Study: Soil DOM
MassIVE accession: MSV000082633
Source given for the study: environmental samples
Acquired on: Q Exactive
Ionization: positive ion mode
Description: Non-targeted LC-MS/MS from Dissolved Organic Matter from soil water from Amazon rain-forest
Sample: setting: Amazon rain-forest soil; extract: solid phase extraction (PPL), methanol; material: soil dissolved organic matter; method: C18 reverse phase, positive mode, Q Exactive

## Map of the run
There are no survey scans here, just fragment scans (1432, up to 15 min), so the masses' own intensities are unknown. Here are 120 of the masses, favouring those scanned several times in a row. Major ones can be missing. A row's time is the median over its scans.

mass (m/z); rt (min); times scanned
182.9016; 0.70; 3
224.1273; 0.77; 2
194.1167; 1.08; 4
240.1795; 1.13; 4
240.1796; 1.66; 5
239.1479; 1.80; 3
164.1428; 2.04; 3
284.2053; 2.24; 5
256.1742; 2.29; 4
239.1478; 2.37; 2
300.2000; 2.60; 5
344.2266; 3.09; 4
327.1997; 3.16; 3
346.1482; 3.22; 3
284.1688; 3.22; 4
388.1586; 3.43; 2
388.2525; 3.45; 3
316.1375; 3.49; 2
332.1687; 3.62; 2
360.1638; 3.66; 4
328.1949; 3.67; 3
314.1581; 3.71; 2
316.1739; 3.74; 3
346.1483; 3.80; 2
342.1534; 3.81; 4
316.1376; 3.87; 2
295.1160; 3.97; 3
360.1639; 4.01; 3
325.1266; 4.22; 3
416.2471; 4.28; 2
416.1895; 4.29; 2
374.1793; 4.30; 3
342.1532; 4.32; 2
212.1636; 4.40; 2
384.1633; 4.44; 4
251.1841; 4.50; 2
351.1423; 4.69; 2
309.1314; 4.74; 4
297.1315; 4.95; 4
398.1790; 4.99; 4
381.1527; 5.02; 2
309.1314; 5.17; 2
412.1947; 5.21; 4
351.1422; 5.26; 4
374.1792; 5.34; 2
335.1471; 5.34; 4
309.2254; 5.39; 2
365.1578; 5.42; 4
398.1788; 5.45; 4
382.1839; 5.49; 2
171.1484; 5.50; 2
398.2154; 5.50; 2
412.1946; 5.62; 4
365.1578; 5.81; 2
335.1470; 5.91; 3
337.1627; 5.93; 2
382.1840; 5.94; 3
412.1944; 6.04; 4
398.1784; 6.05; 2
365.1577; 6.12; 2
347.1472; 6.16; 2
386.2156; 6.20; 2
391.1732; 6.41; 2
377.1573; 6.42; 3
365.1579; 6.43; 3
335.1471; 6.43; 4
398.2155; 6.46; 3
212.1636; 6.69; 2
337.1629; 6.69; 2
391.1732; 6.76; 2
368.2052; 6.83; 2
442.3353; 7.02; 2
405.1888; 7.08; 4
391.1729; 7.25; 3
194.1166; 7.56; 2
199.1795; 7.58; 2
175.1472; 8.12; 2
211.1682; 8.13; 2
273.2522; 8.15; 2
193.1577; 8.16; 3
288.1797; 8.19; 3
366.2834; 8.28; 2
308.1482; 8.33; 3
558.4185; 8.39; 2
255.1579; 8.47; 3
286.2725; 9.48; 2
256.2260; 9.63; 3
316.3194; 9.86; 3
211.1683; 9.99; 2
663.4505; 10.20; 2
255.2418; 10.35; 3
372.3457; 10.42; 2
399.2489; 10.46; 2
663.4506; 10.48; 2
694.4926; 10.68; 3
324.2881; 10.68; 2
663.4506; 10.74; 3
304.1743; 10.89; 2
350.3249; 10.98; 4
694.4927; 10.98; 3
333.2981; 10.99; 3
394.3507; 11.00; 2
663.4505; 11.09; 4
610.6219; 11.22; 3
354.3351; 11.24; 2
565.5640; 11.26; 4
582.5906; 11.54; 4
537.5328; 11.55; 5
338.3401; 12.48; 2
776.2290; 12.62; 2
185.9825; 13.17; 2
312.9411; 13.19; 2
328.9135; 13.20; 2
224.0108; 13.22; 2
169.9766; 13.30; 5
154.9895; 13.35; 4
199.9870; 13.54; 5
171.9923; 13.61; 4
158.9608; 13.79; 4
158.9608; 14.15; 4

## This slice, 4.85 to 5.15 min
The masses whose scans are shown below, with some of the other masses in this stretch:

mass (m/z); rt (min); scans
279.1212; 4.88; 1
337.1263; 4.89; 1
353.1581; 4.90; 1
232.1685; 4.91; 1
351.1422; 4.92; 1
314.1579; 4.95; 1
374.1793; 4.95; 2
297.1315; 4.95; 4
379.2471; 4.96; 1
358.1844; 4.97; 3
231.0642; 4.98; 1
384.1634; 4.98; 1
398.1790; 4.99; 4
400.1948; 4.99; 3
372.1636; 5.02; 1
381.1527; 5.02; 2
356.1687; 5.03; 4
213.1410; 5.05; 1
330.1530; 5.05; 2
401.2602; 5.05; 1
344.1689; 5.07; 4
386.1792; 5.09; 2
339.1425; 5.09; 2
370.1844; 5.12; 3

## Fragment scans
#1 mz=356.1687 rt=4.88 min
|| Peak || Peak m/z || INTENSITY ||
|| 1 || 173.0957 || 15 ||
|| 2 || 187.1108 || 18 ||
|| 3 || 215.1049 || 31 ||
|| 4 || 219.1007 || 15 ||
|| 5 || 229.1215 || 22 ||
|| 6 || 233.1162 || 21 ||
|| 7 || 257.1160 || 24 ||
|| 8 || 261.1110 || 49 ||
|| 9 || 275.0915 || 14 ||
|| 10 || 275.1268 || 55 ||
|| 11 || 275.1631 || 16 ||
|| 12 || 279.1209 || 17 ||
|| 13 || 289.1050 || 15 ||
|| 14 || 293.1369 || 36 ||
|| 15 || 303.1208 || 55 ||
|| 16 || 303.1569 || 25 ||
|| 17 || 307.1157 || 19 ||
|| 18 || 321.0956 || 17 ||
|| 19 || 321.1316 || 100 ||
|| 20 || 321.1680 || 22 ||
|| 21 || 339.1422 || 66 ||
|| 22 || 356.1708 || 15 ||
Ion C17H26NO7+, likely [M+NH4]+ of C17H22O7; structure open. Confidence 0.97.
Assigned peaks:
  356.1708 = precursor
  339.1422 = C17H23O7+ (NH3 lost)
  321.1316 = C17H21O6+ (H2O + NH3 lost)
  307.1157 = C16H19O6+
  303.1208 = C17H19O5+ (2 H2O + NH3 lost)
  293.1369 = C16H21O5+ (CH5NO2 lost)
  289.1050 = C16H17O5+
  279.1209 = C15H19O5+ (C2H7NO2 lost)
  275.1268 = C16H19O4+
  261.1110 = C15H17O4+
  257.1160 = C16H17O3+
  233.1162 = C14H17O3+
  229.1215 = C15H17O2+
  219.1007 = C13H15O3+
  215.1049 = C14H15O2+
  187.1108 = C13H15O+
  173.0957 = C12H13O+

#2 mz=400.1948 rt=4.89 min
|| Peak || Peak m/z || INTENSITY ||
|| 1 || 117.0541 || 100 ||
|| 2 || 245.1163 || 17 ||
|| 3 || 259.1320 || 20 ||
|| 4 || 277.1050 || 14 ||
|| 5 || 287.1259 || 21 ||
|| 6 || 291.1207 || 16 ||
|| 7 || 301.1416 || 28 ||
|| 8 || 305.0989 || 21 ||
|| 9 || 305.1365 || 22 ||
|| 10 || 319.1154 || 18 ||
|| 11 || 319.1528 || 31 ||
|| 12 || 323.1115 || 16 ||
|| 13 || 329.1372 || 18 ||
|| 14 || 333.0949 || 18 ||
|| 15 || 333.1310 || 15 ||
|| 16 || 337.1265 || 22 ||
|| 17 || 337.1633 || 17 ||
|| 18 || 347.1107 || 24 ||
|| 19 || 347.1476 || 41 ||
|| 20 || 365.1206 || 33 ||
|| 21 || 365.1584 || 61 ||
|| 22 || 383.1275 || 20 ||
Ion C19H30NO8+, likely [M+NH4]+ of C19H26O8; structure open. Confidence 0.96.
Assigned peaks:
  365.1584 = C19H25O7+ (H2O + NH3 lost)
  347.1476 = C19H23O6+ (2 H2O + NH3 lost)
  337.1633 = C18H25O6+ (CH5NO2 lost)
  337.1265 = C17H21O7+
  333.1310 = C18H21O6+
  329.1372 = C19H21O5+
  323.1115 = C16H19O7+
  319.1528 = C18H23O5+
  319.1154 = C17H19O6+
  305.1365 = C17H21O5+
  301.1416 = C18H21O4+
  291.1207 = C16H19O5+
  287.1259 = C17H19O4+
  259.1320 = C16H19O3+
  117.0541 = C5H9O3+

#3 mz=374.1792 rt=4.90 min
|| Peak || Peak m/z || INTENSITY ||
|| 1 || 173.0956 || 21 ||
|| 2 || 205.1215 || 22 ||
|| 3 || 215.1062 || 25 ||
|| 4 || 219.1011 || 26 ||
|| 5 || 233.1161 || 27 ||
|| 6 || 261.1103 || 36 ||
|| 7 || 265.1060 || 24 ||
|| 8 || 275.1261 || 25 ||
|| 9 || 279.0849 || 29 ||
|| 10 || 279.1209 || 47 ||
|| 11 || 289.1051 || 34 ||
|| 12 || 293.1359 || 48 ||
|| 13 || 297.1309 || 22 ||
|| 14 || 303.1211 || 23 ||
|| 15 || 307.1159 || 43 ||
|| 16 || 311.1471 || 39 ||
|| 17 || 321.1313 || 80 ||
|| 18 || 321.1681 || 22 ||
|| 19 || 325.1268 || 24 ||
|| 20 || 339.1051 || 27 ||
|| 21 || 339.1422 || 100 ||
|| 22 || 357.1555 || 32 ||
Ion C17H28NO8+, likely [M+NH4]+ of C17H24O8; structure open. Confidence 0.96.
Assigned peaks:
  339.1422 = C17H23O7+ (H2O + NH3 lost)
  325.1268 = C16H21O7+
  321.1313 = C17H21O6+ (2 H2O + NH3 lost)
  311.1471 = C16H23O6+ (CH5NO2 lost)
  307.1159 = C16H19O6+
  303.1211 = C17H19O5+
  289.1051 = C16H17O5+
  279.1209 = C15H19O5+
  279.0849 = C14H15O6+
  275.1261 = C16H19O4+
  265.1060 = C14H17O5+
  261.1103 = C15H17O4+
  233.1161 = C14H17O3+
  215.1062 = C14H15O2+
  205.1215 = C13H17O2+
  173.0956 = C12H13O+

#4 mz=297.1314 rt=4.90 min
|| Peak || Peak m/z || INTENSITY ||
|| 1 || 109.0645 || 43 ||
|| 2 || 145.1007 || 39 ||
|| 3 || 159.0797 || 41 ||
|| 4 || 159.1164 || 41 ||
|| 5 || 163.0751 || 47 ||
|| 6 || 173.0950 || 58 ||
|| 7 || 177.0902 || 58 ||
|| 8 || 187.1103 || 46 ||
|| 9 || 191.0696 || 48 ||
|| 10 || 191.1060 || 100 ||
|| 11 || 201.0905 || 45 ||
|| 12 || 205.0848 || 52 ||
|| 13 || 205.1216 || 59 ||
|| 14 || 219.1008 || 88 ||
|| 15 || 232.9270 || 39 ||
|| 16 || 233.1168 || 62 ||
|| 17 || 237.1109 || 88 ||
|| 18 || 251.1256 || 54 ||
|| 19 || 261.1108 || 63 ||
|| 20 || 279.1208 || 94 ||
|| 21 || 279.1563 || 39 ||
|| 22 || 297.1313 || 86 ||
Composition C15H21O6+; not identified further. Confidence 0.99.
Assigned peaks:
  297.1313 = precursor
  279.1208 = C15H19O5+ (H2O lost)
  261.1108 = C15H17O4+ (2 H2O lost)
  237.1109 = C13H17O4+ (C2H4O2 lost)
  233.1168 = C14H17O3+ (CH2O2 + H2O lost)
  219.1008 = C13H15O3+ (C2H6O3 lost)
  205.1216 = C13H17O2+ (C2H4O4 lost)
  205.0848 = C12H13O3+ (C3H8O3 lost)
  201.0905 = C13H13O2+
  191.1060 = C12H15O2+
  191.0696 = C11H11O3+
  187.1103 = C13H15O+
  177.0902 = C11H13O2+
  173.0950 = C12H13O+
  163.0751 = C10H11O2+
  159.1164 = C12H15+
  159.0797 = C11H11O+
  145.1007 = C11H13+
  109.0645 = C7H9O+

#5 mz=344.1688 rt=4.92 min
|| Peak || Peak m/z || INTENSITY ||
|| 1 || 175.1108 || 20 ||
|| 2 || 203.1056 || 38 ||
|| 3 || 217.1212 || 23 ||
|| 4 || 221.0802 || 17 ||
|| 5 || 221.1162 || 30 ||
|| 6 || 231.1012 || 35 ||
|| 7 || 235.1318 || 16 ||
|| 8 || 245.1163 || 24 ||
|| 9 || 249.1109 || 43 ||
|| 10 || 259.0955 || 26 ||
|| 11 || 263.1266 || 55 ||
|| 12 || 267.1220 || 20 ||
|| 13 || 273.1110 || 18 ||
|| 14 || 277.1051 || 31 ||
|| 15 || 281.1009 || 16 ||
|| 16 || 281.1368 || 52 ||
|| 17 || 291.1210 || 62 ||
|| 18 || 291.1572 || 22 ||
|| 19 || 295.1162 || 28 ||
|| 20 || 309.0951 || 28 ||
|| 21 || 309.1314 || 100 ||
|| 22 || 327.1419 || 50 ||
Ion C16H26NO7+, likely [M+NH4]+ of C16H22O7; structure open. Confidence 0.99.
Assigned peaks:
  327.1419 = C16H23O7+ (NH3 lost)
  309.1314 = C16H21O6+ (H2O + NH3 lost)
  295.1162 = C15H19O6+
  291.1210 = C16H19O5+ (2 H2O + NH3 lost)
  281.1368 = C15H21O5+ (CH5NO2 lost)
  281.1009 = C14H17O6+
  277.1051 = C15H17O5+
  273.1110 = C16H17O4+
  267.1220 = C14H19O5+ (C2H7NO2 lost)
  263.1266 = C15H19O4+
  259.0955 = C15H15O4+
  249.1109 = C14H17O4+
  245.1163 = C15H17O3+
  235.1318 = C14H19O3+
  231.1012 = C14H15O3+
  221.1162 = C13H17O3+
  217.1212 = C14H17O2+
  203.1056 = C13H15O2+
  175.1108 = C12H15O+

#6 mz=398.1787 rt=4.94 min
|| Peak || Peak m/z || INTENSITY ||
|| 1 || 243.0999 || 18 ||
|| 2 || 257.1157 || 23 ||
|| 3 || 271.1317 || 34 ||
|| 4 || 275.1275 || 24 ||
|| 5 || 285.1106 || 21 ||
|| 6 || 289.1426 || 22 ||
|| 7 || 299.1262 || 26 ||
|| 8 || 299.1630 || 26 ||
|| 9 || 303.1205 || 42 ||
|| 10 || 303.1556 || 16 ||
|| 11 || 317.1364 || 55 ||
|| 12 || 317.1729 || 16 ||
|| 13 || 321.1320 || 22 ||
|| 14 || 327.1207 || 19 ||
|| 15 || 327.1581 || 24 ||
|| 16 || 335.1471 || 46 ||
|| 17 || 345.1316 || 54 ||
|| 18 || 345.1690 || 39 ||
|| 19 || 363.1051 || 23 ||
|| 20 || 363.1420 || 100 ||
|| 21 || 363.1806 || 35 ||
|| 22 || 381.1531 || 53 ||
Ion C19H28NO8+, likely [M+NH4]+ of C19H24O8; structure open. Confidence 0.95.
Assigned peaks:
  381.1531 = C19H25O8+ (NH3 lost)
  363.1420 = C19H23O7+ (H2O + NH3 lost)
  345.1316 = C19H21O6+ (2 H2O + NH3 lost)
  335.1471 = C18H23O6+ (CH5NO2 lost)
  327.1207 = C19H19O5+
  321.1320 = C17H21O6+ (C2H7NO2 lost)
  317.1364 = C18H21O5+
  303.1205 = C17H19O5+
  299.1262 = C18H19O4+
  289.1426 = C17H21O4+
  285.1106 = C17H17O4+
  275.1275 = C16H19O4+
  271.1317 = C17H19O3+
  257.1157 = C16H17O3+

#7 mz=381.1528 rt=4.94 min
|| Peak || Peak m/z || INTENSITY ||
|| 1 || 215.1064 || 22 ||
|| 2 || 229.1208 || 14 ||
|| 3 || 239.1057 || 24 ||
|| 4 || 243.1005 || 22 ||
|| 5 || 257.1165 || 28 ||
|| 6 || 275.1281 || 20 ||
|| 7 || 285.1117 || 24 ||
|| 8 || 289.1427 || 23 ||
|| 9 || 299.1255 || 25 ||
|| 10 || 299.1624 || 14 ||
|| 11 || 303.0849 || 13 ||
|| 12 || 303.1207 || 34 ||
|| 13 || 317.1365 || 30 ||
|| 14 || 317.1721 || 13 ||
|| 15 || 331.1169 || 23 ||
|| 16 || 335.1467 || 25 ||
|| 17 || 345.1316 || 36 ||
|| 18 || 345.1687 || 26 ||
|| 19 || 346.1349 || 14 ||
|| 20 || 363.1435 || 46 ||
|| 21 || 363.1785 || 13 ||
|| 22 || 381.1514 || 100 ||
Appears at about the same time as scan 6, and the two masses fit one molecule, C19H24O8, as [M+NH4]+ there and [M+H]+ here. The ion is then C19H25O8+.
Assigned peaks:
  381.1514 = precursor
  363.1435 = C19H23O7+ (H2O lost)
  345.1316 = C19H21O6+ (2 H2O lost)
  335.1467 = C18H23O6+ (CH2O2 lost)
  331.1169 = C18H19O6+
  317.1365 = C18H21O5+ (CH2O2 + H2O lost)
  303.1207 = C17H19O5+ (C2H6O3 lost)
  303.0849 = C16H15O6+
  299.1255 = C18H19O4+
  289.1427 = C17H21O4+ (C2H4O4 lost)
  285.1117 = C17H17O4+
  257.1165 = C16H17O3+
  243.1005 = C15H15O3+
  239.1057 = C16H15O2+
  229.1208 = C15H17O2+
  215.1064 = C14H15O2+

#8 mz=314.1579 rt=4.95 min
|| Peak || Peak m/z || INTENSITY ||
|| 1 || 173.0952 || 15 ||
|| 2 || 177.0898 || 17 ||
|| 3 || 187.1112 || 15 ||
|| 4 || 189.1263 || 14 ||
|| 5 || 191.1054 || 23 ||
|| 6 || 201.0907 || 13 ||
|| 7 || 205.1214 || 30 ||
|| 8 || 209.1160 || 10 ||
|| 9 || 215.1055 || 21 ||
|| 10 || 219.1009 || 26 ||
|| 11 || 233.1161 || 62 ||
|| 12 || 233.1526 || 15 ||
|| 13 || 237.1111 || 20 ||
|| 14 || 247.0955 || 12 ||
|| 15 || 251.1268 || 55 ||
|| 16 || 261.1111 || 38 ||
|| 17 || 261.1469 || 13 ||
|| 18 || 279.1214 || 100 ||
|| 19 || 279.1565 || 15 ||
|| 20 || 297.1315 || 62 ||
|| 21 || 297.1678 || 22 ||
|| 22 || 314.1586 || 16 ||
Ion C15H24NO6+, likely [M+NH4]+ of C15H20O6; structure open. Confidence 0.97.
Assigned peaks:
  314.1586 = precursor
  297.1315 = C15H21O6+ (NH3 lost)
  279.1214 = C15H19O5+ (H2O + NH3 lost)
  261.1111 = C15H17O4+ (2 H2O + NH3 lost)
  251.1268 = C14H19O4+ (CH5NO2 lost)
  247.0955 = C14H15O4+
  237.1111 = C13H17O4+ (C2H7NO2 lost)
  233.1161 = C14H17O3+
  219.1009 = C13H15O3+
  215.1055 = C14H15O2+
  209.1160 = C12H17O3+
  205.1214 = C13H17O2+
  201.0907 = C13H13O2+
  191.1054 = C12H15O2+
  189.1263 = C13H17O+
  187.1112 = C13H15O+
  177.0898 = C11H13O2+
  173.0952 = C12H13O+

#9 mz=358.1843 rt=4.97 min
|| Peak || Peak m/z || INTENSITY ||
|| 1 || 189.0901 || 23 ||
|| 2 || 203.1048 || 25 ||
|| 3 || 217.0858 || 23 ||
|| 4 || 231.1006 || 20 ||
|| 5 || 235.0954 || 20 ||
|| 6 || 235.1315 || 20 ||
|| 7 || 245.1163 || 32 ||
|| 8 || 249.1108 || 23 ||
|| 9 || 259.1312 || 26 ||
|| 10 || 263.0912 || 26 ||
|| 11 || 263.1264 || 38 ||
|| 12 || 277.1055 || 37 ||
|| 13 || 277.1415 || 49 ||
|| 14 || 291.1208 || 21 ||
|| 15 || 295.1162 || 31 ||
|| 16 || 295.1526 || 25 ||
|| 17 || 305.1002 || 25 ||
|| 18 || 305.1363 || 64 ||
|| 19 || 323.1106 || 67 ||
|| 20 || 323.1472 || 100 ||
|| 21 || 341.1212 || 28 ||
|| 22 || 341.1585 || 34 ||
Ion C17H28NO7+, likely [M+NH4]+ of C17H24O7; structure open. Confidence 0.86.
Assigned peaks:
  341.1585 = C17H25O7+ (NH3 lost)
  323.1472 = C17H23O6+ (H2O + NH3 lost)
  305.1363 = C17H21O5+ (2 H2O + NH3 lost)
  295.1526 = C16H23O5+ (CH5NO2 lost)
  295.1162 = C15H19O6+
  291.1208 = C16H19O5+
  277.1415 = C16H21O4+
  277.1055 = C15H17O5+
  263.1264 = C15H19O4+
  263.0912 = C14H15O5+
  259.1312 = C16H19O3+
  249.1108 = C14H17O4+
  245.1163 = C15H17O3+
  235.1315 = C14H19O3+
  231.1006 = C14H15O3+
  189.0901 = C12H13O2+

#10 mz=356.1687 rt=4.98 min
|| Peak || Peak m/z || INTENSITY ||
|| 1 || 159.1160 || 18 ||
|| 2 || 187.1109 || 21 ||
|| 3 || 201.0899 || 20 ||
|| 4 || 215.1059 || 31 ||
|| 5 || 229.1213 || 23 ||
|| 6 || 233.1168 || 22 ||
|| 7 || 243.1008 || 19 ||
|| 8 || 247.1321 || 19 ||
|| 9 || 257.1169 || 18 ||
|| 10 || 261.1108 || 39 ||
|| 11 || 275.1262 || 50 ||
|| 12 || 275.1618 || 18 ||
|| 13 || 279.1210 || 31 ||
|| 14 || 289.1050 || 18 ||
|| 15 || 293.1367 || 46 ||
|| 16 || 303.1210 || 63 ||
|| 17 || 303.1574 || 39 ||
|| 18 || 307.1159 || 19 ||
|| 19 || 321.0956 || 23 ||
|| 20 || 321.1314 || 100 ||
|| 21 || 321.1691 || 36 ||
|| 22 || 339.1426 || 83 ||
Ion C17H26NO7+, likely [M+NH4]+ of C17H22O7; structure open. Confidence 0.97.
Assigned peaks:
  339.1426 = C17H23O7+ (NH3 lost)
  321.1314 = C17H21O6+ (H2O + NH3 lost)
  307.1159 = C16H19O6+
  303.1210 = C17H19O5+ (2 H2O + NH3 lost)
  293.1367 = C16H21O5+ (CH5NO2 lost)
  289.1050 = C16H17O5+
  279.1210 = C15H19O5+ (C2H7NO2 lost)
  275.1262 = C16H19O4+
  261.1108 = C15H17O4+
  257.1169 = C16H17O3+
  247.1321 = C15H19O3+
  243.1008 = C15H15O3+
  233.1168 = C14H17O3+
  229.1213 = C15H17O2+
  215.1059 = C14H15O2+
  187.1109 = C13H15O+
  159.1160 = C12H15+

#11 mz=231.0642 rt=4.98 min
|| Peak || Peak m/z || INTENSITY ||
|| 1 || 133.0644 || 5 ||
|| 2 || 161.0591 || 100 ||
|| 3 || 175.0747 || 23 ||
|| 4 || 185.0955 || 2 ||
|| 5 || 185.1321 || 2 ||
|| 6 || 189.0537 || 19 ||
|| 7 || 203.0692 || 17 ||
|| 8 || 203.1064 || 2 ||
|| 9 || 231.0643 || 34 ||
Composition C13H11O4+; not identified further. Confidence 0.97.
Assigned peaks:
  231.0643 = precursor
  203.0692 = C12H11O3+ (CO lost)
  189.0537 = C11H9O3+ (C2H2O lost)
  175.0747 = C11H11O2+ (C2O2 lost)
  161.0591 = C10H9O2+ (C3H2O2 lost)
  133.0644 = C9H9O+ (C4H2O3 lost)

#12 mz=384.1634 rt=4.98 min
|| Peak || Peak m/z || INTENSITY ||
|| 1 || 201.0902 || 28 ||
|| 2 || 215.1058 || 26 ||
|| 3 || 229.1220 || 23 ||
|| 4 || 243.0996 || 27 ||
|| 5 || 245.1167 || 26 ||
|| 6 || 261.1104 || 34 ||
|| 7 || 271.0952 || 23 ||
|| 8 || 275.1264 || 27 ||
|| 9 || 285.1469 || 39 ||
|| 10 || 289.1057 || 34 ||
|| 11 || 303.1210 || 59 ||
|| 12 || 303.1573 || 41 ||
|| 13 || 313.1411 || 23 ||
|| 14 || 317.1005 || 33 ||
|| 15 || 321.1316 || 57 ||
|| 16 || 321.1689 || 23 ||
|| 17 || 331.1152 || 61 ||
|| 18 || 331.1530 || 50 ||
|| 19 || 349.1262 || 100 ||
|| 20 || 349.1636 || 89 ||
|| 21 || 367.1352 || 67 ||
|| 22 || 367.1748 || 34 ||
Ion C18H26NO8+, likely [M+NH4]+ of C18H22O8; structure open. Confidence 0.96.
Assigned peaks:
  349.1262 = C18H21O7+ (H2O + NH3 lost)
  331.1152 = C18H19O6+ (2 H2O + NH3 lost)
  321.1316 = C17H21O6+ (CH5NO2 lost)
  317.1005 = C17H17O6+
  303.1210 = C17H19O5+
  289.1057 = C16H17O5+
  275.1264 = C16H19O4+
  271.0952 = C16H15O4+
  261.1104 = C15H17O4+
  245.1167 = C15H17O3+
  243.0996 = C15H15O3+
  229.1220 = C15H17O2+
  215.1058 = C14H15O2+
  201.0902 = C13H13O2+

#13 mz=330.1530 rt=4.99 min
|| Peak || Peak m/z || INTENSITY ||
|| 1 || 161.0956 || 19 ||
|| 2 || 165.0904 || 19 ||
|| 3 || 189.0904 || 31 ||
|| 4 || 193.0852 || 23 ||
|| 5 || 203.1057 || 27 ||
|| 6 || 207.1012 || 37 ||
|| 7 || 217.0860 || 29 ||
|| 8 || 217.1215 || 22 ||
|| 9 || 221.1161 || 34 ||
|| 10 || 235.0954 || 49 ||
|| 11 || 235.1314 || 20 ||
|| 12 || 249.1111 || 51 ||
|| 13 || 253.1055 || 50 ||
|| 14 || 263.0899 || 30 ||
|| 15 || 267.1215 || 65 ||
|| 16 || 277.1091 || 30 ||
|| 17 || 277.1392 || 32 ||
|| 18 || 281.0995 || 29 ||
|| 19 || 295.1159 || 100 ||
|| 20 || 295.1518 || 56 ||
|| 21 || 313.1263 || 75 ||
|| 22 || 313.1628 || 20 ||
Ion C15H24NO7+, likely [M+NH4]+ of C15H20O7; structure open. Confidence 0.99.
Assigned peaks:
  313.1263 = C15H21O7+ (NH3 lost)
  295.1159 = C15H19O6+ (H2O + NH3 lost)
  267.1215 = C14H19O5+ (CH5NO2 lost)
  263.0899 = C14H15O5+
  253.1055 = C13H17O5+ (C2H7NO2 lost)
  249.1111 = C14H17O4+
  235.1314 = C14H19O3+ (CH5NO4 lost)
  235.0954 = C13H15O4+
  221.1161 = C13H17O3+
  217.1215 = C14H17O2+
  217.0860 = C13H13O3+
  207.1012 = C12H15O3+
  203.1057 = C13H15O2+
  193.0852 = C11H13O3+
  189.0904 = C12H13O2+
  165.0904 = C10H13O2+
  161.0956 = C11H13O+

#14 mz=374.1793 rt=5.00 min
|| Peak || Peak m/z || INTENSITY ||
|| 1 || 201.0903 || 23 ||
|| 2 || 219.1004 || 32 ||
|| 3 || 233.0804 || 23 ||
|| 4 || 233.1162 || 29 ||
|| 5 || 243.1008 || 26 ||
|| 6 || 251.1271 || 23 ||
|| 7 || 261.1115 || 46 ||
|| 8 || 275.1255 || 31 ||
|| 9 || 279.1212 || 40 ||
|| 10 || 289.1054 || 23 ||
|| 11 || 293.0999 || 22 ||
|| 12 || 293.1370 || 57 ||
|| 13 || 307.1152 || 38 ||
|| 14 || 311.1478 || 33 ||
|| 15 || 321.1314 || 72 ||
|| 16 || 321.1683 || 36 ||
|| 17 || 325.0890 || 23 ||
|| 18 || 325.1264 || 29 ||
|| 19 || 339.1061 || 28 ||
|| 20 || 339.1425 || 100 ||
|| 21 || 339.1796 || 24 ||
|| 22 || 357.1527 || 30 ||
Ion C17H28NO8+, likely [M+NH4]+ of C17H24O8; structure open. Confidence 0.97.
Assigned peaks:
  357.1527 = C17H25O8+ (NH3 lost)
  339.1425 = C17H23O7+ (H2O + NH3 lost)
  325.1264 = C16H21O7+
  321.1314 = C17H21O6+ (2 H2O + NH3 lost)
  311.1478 = C16H23O6+ (CH5NO2 lost)
  307.1152 = C16H19O6+
  293.1370 = C16H21O5+
  293.0999 = C15H17O6+
  289.1054 = C16H17O5+
  279.1212 = C15H19O5+
  261.1115 = C15H17O4+
  251.1271 = C14H19O4+
  243.1008 = C15H15O3+
  233.1162 = C14H17O3+
  201.0903 = C13H13O2+

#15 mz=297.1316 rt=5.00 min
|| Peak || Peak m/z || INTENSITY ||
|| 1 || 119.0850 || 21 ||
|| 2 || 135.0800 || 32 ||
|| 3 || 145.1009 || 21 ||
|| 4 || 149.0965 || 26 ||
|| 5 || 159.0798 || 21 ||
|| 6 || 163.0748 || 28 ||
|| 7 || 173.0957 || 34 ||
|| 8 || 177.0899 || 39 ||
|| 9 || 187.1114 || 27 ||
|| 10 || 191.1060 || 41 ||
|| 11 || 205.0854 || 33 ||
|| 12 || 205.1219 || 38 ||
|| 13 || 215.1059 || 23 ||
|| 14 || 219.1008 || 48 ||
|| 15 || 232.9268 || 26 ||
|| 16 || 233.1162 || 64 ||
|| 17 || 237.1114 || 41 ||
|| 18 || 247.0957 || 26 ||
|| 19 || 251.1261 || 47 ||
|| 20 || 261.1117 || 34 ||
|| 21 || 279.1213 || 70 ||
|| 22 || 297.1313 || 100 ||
Comes out with scan 8, and the two masses fit one molecule, C15H20O6, as [M+NH4]+ there and [M+H]+ here. The ion is then C15H21O6+.
Assigned peaks:
  297.1313 = precursor
  279.1213 = C15H19O5+ (H2O lost)
  261.1117 = C15H17O4+ (2 H2O lost)
  251.1261 = C14H19O4+ (CH2O2 lost)
  247.0957 = C14H15O4+
  237.1114 = C13H17O4+ (C2H4O2 lost)
  233.1162 = C14H17O3+ (CH2O2 + H2O lost)
  219.1008 = C13H15O3+ (C2H6O3 lost)
  215.1059 = C14H15O2+
  205.1219 = C13H17O2+ (C2H4O4 lost)
  205.0854 = C12H13O3+ (C3H8O3 lost)
  191.1060 = C12H15O2+
  187.1114 = C13H15O+
  177.0899 = C11H13O2+
  173.0957 = C12H13O+
  163.0748 = C10H11O2+
  159.0798 = C11H11O+
  149.0965 = C10H13O+
  145.1009 = C11H13+
  135.0800 = C9H11O+
  119.0850 = C9H11+

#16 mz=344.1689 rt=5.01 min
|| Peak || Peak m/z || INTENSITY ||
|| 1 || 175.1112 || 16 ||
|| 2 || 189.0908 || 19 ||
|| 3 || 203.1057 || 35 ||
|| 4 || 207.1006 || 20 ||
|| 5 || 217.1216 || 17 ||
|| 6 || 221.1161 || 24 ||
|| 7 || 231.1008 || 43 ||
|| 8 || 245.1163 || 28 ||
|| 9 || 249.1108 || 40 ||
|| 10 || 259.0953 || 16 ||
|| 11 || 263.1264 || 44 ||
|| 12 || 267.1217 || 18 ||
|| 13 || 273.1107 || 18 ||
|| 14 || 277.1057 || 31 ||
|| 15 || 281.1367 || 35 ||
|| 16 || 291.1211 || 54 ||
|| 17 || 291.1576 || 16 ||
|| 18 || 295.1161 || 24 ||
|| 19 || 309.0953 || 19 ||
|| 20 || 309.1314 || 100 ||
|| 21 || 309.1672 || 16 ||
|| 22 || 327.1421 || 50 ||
Ion C16H26NO7+, likely [M+NH4]+ of C16H22O7; structure open. Confidence 0.98.
Assigned peaks:
  327.1421 = C16H23O7+ (NH3 lost)
  309.1314 = C16H21O6+ (H2O + NH3 lost)
  295.1161 = C15H19O6+
  291.1211 = C16H19O5+ (2 H2O + NH3 lost)
  281.1367 = C15H21O5+ (CH5NO2 lost)
  277.1057 = C15H17O5+
  273.1107 = C16H17O4+
  267.1217 = C14H19O5+ (C2H7NO2 lost)
  263.1264 = C15H19O4+
  259.0953 = C15H15O4+
  249.1108 = C14H17O4+
  245.1163 = C15H17O3+
  231.1008 = C14H15O3+
  221.1161 = C13H17O3+
  217.1216 = C14H17O2+
  207.1006 = C12H15O3+
  203.1057 = C13H15O2+
  189.0908 = C12H13O2+
  175.1112 = C12H15O+

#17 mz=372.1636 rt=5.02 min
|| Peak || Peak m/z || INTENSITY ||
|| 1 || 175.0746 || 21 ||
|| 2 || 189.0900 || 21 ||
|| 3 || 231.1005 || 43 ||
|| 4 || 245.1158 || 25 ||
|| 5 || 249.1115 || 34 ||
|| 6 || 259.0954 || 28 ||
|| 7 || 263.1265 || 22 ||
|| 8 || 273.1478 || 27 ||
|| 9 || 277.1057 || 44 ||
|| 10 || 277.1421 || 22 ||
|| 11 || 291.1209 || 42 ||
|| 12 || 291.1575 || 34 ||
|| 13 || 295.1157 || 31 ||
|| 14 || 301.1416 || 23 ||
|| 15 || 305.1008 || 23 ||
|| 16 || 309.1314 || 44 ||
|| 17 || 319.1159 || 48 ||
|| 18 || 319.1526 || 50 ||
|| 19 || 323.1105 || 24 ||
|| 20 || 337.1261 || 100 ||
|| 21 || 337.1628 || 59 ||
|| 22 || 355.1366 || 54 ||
Ion C17H26NO8+, likely [M+NH4]+ of C17H22O8; structure open. Confidence 0.97.
Assigned peaks:
  355.1366 = C17H23O8+ (NH3 lost)
  337.1261 = C17H21O7+ (H2O + NH3 lost)
  323.1105 = C16H19O7+
  319.1159 = C17H19O6+ (2 H2O + NH3 lost)
  309.1314 = C16H21O6+ (CH5NO2 lost)
  305.1008 = C16H17O6+
  295.1157 = C15H19O6+ (C2H7NO2 lost)
  291.1209 = C16H19O5+
  277.1421 = C16H21O4+ (CH5NO4 lost)
  277.1057 = C15H17O5+
  263.1265 = C15H19O4+
  259.0954 = C15H15O4+
  249.1115 = C14H17O4+
  245.1158 = C15H17O3+
  231.1005 = C14H15O3+
  189.0900 = C12H13O2+
  175.0746 = C11H11O2+

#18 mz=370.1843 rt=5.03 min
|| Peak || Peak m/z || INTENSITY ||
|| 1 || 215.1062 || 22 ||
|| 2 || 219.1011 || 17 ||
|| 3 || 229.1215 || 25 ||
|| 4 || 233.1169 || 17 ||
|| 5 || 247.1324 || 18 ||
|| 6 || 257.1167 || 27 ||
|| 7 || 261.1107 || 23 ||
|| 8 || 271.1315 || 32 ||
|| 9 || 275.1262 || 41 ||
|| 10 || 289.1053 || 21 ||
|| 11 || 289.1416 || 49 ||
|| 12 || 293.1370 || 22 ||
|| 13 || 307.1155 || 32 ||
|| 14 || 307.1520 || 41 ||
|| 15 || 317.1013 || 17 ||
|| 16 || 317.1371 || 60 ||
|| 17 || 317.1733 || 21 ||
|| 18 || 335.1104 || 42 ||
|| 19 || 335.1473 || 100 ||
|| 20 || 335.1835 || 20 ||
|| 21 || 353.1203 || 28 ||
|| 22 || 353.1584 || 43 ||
Ion C18H28NO7+, likely [M+NH4]+ of C18H24O7; structure open. Confidence 0.96.
Assigned peaks:
  353.1584 = C18H25O7+ (NH3 lost)
  335.1473 = C18H23O6+ (H2O + NH3 lost)
  317.1371 = C18H21O5+ (2 H2O + NH3 lost)
  307.1520 = C17H23O5+ (CH5NO2 lost)
  307.1155 = C16H19O6+
  293.1370 = C16H21O5+ (C2H7NO2 lost)
  289.1416 = C17H21O4+
  289.1053 = C16H17O5+
  275.1262 = C16H19O4+
  271.1315 = C17H19O3+
  261.1107 = C15H17O4+
  257.1167 = C16H17O3+
  247.1324 = C15H19O3+
  233.1169 = C14H17O3+
  229.1215 = C15H17O2+
  219.1011 = C13H15O3+

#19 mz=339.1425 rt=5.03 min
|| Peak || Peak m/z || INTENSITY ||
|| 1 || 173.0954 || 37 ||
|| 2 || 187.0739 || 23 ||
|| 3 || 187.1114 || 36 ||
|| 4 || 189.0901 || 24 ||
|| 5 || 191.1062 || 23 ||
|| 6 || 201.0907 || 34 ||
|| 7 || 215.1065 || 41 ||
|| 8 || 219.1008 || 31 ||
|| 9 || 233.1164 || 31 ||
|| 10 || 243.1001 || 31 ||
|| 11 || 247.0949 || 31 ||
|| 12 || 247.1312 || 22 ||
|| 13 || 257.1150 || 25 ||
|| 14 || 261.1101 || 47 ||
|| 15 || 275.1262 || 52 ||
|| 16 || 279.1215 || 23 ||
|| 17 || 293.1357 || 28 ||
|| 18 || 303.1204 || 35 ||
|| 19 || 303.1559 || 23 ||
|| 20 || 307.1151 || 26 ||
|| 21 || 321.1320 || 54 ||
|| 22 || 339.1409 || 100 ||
Composition C17H23O7+; not identified further. Confidence 1.00.
Assigned peaks:
  339.1409 = precursor
  321.1320 = C17H21O6+ (H2O lost)
  303.1204 = C17H19O5+ (2 H2O lost)
  279.1215 = C15H19O5+ (C2H4O2 lost)
  275.1262 = C16H19O4+ (CH2O2 + H2O lost)
  261.1101 = C15H17O4+ (C2H6O3 lost)
  247.1312 = C15H19O3+ (C2H4O4 lost)
  247.0949 = C14H15O4+ (C3H8O3 lost)
  243.1001 = C15H15O3+
  233.1164 = C14H17O3+
  219.1008 = C13H15O3+
  215.1065 = C14H15O2+
  201.0907 = C13H13O2+
  191.1062 = C12H15O2+
  189.0901 = C12H13O2+
  187.1114 = C13H15O+
  187.0739 = C12H11O2+
  173.0954 = C12H13O+

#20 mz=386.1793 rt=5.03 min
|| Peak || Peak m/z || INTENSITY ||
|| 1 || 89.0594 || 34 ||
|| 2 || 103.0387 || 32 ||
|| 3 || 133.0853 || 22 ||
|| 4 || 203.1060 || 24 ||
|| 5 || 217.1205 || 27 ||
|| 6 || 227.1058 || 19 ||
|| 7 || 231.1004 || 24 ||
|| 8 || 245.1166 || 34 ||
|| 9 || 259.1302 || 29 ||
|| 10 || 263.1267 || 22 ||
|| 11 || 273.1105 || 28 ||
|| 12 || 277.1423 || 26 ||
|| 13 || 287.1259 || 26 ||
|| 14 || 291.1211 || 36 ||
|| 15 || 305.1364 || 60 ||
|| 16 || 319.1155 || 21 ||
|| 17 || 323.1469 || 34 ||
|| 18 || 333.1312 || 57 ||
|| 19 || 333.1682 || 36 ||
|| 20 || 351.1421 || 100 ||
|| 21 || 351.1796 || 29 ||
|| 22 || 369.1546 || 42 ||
Ion C18H28NO8+, likely [M+NH4]+ of C18H24O8; structure open. Confidence 0.96.
Assigned peaks:
  351.1421 = C18H23O7+ (H2O + NH3 lost)
  333.1312 = C18H21O6+ (2 H2O + NH3 lost)
  323.1469 = C17H23O6+ (CH5NO2 lost)
  319.1155 = C17H19O6+
  305.1364 = C17H21O5+
  291.1211 = C16H19O5+
  287.1259 = C17H19O4+
  277.1423 = C16H21O4+
  273.1105 = C16H17O4+
  263.1267 = C15H19O4+
  245.1166 = C15H17O3+
  227.1058 = C15H15O2+
  217.1205 = C14H17O2+
  203.1060 = C13H15O2+
  133.0853 = C6H13O3+
  103.0387 = C4H7O3+
  89.0594 = C4H9O2+

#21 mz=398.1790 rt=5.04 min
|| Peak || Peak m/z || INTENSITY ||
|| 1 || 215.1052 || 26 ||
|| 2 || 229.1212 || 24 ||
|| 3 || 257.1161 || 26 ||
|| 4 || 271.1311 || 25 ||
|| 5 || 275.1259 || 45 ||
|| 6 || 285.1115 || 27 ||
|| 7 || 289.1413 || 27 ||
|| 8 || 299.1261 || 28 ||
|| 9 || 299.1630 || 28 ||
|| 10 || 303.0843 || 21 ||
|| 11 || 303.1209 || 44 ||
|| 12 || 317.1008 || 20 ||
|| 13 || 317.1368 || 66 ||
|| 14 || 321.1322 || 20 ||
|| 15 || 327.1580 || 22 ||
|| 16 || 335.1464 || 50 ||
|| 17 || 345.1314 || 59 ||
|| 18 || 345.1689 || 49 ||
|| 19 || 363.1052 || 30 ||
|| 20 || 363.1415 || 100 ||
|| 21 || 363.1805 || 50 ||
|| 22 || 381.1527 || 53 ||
Ion C19H28NO8+, likely [M+NH4]+ of C19H24O8; structure open. Confidence 0.95.
Assigned peaks:
  381.1527 = C19H25O8+ (NH3 lost)
  363.1415 = C19H23O7+ (H2O + NH3 lost)
  345.1314 = C19H21O6+ (2 H2O + NH3 lost)
  335.1464 = C18H23O6+ (CH5NO2 lost)
  321.1322 = C17H21O6+ (C2H7NO2 lost)
  317.1368 = C18H21O5+
  317.1008 = C17H17O6+
  303.1209 = C17H19O5+
  303.0843 = C16H15O6+
  299.1261 = C18H19O4+
  289.1413 = C17H21O4+
  285.1115 = C17H17O4+
  275.1259 = C16H19O4+
  271.1311 = C17H19O3+
  257.1161 = C16H17O3+
  229.1212 = C15H17O2+
  215.1052 = C14H15O2+

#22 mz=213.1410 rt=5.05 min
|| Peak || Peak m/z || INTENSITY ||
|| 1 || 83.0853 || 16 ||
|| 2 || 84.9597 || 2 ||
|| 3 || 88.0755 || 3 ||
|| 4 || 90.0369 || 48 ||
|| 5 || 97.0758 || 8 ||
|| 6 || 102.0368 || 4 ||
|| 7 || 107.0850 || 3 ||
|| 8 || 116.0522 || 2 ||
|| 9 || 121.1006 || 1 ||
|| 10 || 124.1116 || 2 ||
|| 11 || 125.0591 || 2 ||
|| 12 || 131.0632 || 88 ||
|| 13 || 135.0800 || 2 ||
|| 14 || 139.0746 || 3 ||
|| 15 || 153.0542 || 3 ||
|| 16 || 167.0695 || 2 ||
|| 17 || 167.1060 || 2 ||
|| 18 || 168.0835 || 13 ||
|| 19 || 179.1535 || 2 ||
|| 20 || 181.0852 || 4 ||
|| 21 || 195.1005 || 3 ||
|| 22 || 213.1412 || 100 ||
Ion C11H21N2S+, likely [M+H]+ of C11H20N2S; structure open. Confidence 0.93.
Assigned peaks:
  213.1412 = precursor
  168.0835 = C9H14NS+ (C2H7N lost)
  131.0632 = C5H11N2S+ (C6H10 lost)
  102.0368 = C4H8NS+
  97.0758 = C5H9N2+
  90.0369 = C3H8NS+
  83.0853 = C6H11+

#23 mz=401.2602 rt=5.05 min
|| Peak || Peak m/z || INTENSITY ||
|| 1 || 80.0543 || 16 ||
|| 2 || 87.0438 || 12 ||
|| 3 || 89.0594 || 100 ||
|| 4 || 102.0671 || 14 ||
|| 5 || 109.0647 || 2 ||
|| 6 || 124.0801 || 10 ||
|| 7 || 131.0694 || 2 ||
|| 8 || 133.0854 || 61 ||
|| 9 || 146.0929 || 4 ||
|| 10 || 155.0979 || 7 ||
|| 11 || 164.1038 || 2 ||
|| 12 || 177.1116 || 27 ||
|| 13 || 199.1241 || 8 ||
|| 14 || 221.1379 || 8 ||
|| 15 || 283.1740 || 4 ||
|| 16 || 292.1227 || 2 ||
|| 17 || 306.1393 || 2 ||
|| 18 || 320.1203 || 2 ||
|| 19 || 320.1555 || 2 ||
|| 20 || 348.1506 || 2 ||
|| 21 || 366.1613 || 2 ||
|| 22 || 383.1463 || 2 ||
Small ions: 133.0854 C6H13O3+, 89.0594 C4H9O2+, 87.0438 C4H7O2+. Often a marker: 133.0854 (polyethylene glycol unit), 89.0594 (polyethylene glycol unit); isomers are possible. Formula: undetermined. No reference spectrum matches.

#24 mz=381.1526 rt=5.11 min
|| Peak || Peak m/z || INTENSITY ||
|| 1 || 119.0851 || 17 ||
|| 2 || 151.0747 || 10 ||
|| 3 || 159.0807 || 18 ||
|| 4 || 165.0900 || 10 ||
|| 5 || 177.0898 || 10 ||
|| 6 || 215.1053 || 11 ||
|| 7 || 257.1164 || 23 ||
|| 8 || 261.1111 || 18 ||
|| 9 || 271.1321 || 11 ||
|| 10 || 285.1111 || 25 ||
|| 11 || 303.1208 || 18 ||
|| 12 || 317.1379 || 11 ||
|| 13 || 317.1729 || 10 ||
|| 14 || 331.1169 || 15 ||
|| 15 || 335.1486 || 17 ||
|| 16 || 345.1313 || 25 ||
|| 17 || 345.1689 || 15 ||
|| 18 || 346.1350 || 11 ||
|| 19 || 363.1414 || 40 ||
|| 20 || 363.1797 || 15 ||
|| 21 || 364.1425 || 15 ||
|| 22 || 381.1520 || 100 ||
Appears at about the same time as scan 6, and the two masses fit one molecule, C19H24O8, as [M+NH4]+ there and [M+H]+ here. The ion is then C19H25O8+.
Assigned peaks:
  381.1520 = precursor
  363.1414 = C19H23O7+ (H2O lost)
  345.1313 = C19H21O6+ (2 H2O lost)
  335.1486 = C18H23O6+ (CH2O2 lost)
  331.1169 = C18H19O6+
  317.1379 = C18H21O5+ (CH2O2 + H2O lost)
  303.1208 = C17H19O5+ (C2H6O3 lost)
  285.1111 = C17H17O4+
  271.1321 = C17H19O3+
  261.1111 = C15H17O4+
  257.1164 = C16H17O3+
  215.1053 = C14H15O2+
  177.0898 = C11H13O2+
  165.0900 = C10H13O2+
  159.0807 = C11H11O+
  151.0747 = C9H11O2+
  119.0851 = C9H11+

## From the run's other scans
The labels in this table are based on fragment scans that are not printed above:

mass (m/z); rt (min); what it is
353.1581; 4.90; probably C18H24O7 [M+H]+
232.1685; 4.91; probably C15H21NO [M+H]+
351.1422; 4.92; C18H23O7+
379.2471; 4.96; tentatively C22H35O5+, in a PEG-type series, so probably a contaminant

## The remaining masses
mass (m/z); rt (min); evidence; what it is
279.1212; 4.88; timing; probably [M+H-H2O]+ of the molecule that gives 314.1579 (C15H20O6)
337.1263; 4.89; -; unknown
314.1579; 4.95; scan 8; probably C15H20O6 [M+NH4]+
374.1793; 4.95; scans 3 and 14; probably C17H24O8 [M+NH4]+
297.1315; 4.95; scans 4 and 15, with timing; probably [M+H]+ of the molecule that gives 314.1579 (C15H20O6)
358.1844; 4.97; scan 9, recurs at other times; probably C17H24O7 [M+NH4]+ (perhaps background, or a peak's tail)
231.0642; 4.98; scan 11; C13H11O4+
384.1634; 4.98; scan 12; probably C18H22O8 [M+NH4]+
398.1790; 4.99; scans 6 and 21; probably C19H24O8 [M+NH4]+
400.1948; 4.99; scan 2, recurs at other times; probably C19H26O8 [M+NH4]+ (perhaps background, or a peak's tail)
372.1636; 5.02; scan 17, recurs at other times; probably C17H22O8 [M+NH4]+ (perhaps background, or a peak's tail)
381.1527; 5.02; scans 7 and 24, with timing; probably [M+H]+ of the molecule that gives 398.1790 (C19H24O8)
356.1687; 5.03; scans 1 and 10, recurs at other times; probably C17H22O7 [M+NH4]+ (perhaps background, or a peak's tail)
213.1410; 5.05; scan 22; probably C11H20N2S [M+H]+
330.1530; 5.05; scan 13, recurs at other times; probably C15H20O7 [M+NH4]+ (perhaps background, or a peak's tail)
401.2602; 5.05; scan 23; unknown
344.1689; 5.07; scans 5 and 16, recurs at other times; probably C16H22O7 [M+NH4]+ (perhaps background, or a peak's tail)
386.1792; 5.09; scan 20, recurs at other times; probably C18H24O8 [M+NH4]+ (perhaps background, or a peak's tail)
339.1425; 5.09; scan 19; C17H23O7+
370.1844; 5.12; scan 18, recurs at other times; probably C18H24O7 [M+NH4]+ (perhaps background, or a peak's tail)

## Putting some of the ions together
- At 4.95 min, 3 masses probably come from one molecule, C15H20O6: 314.1579 [M+NH4]+, 297.1315 [M+H]+ and 279.1212 [M+H-H2O]+.
- At 4.99 min, 2 masses probably come from one molecule, C19H24O8: 398.1790 [M+NH4]+ and 381.1527 [M+H]+.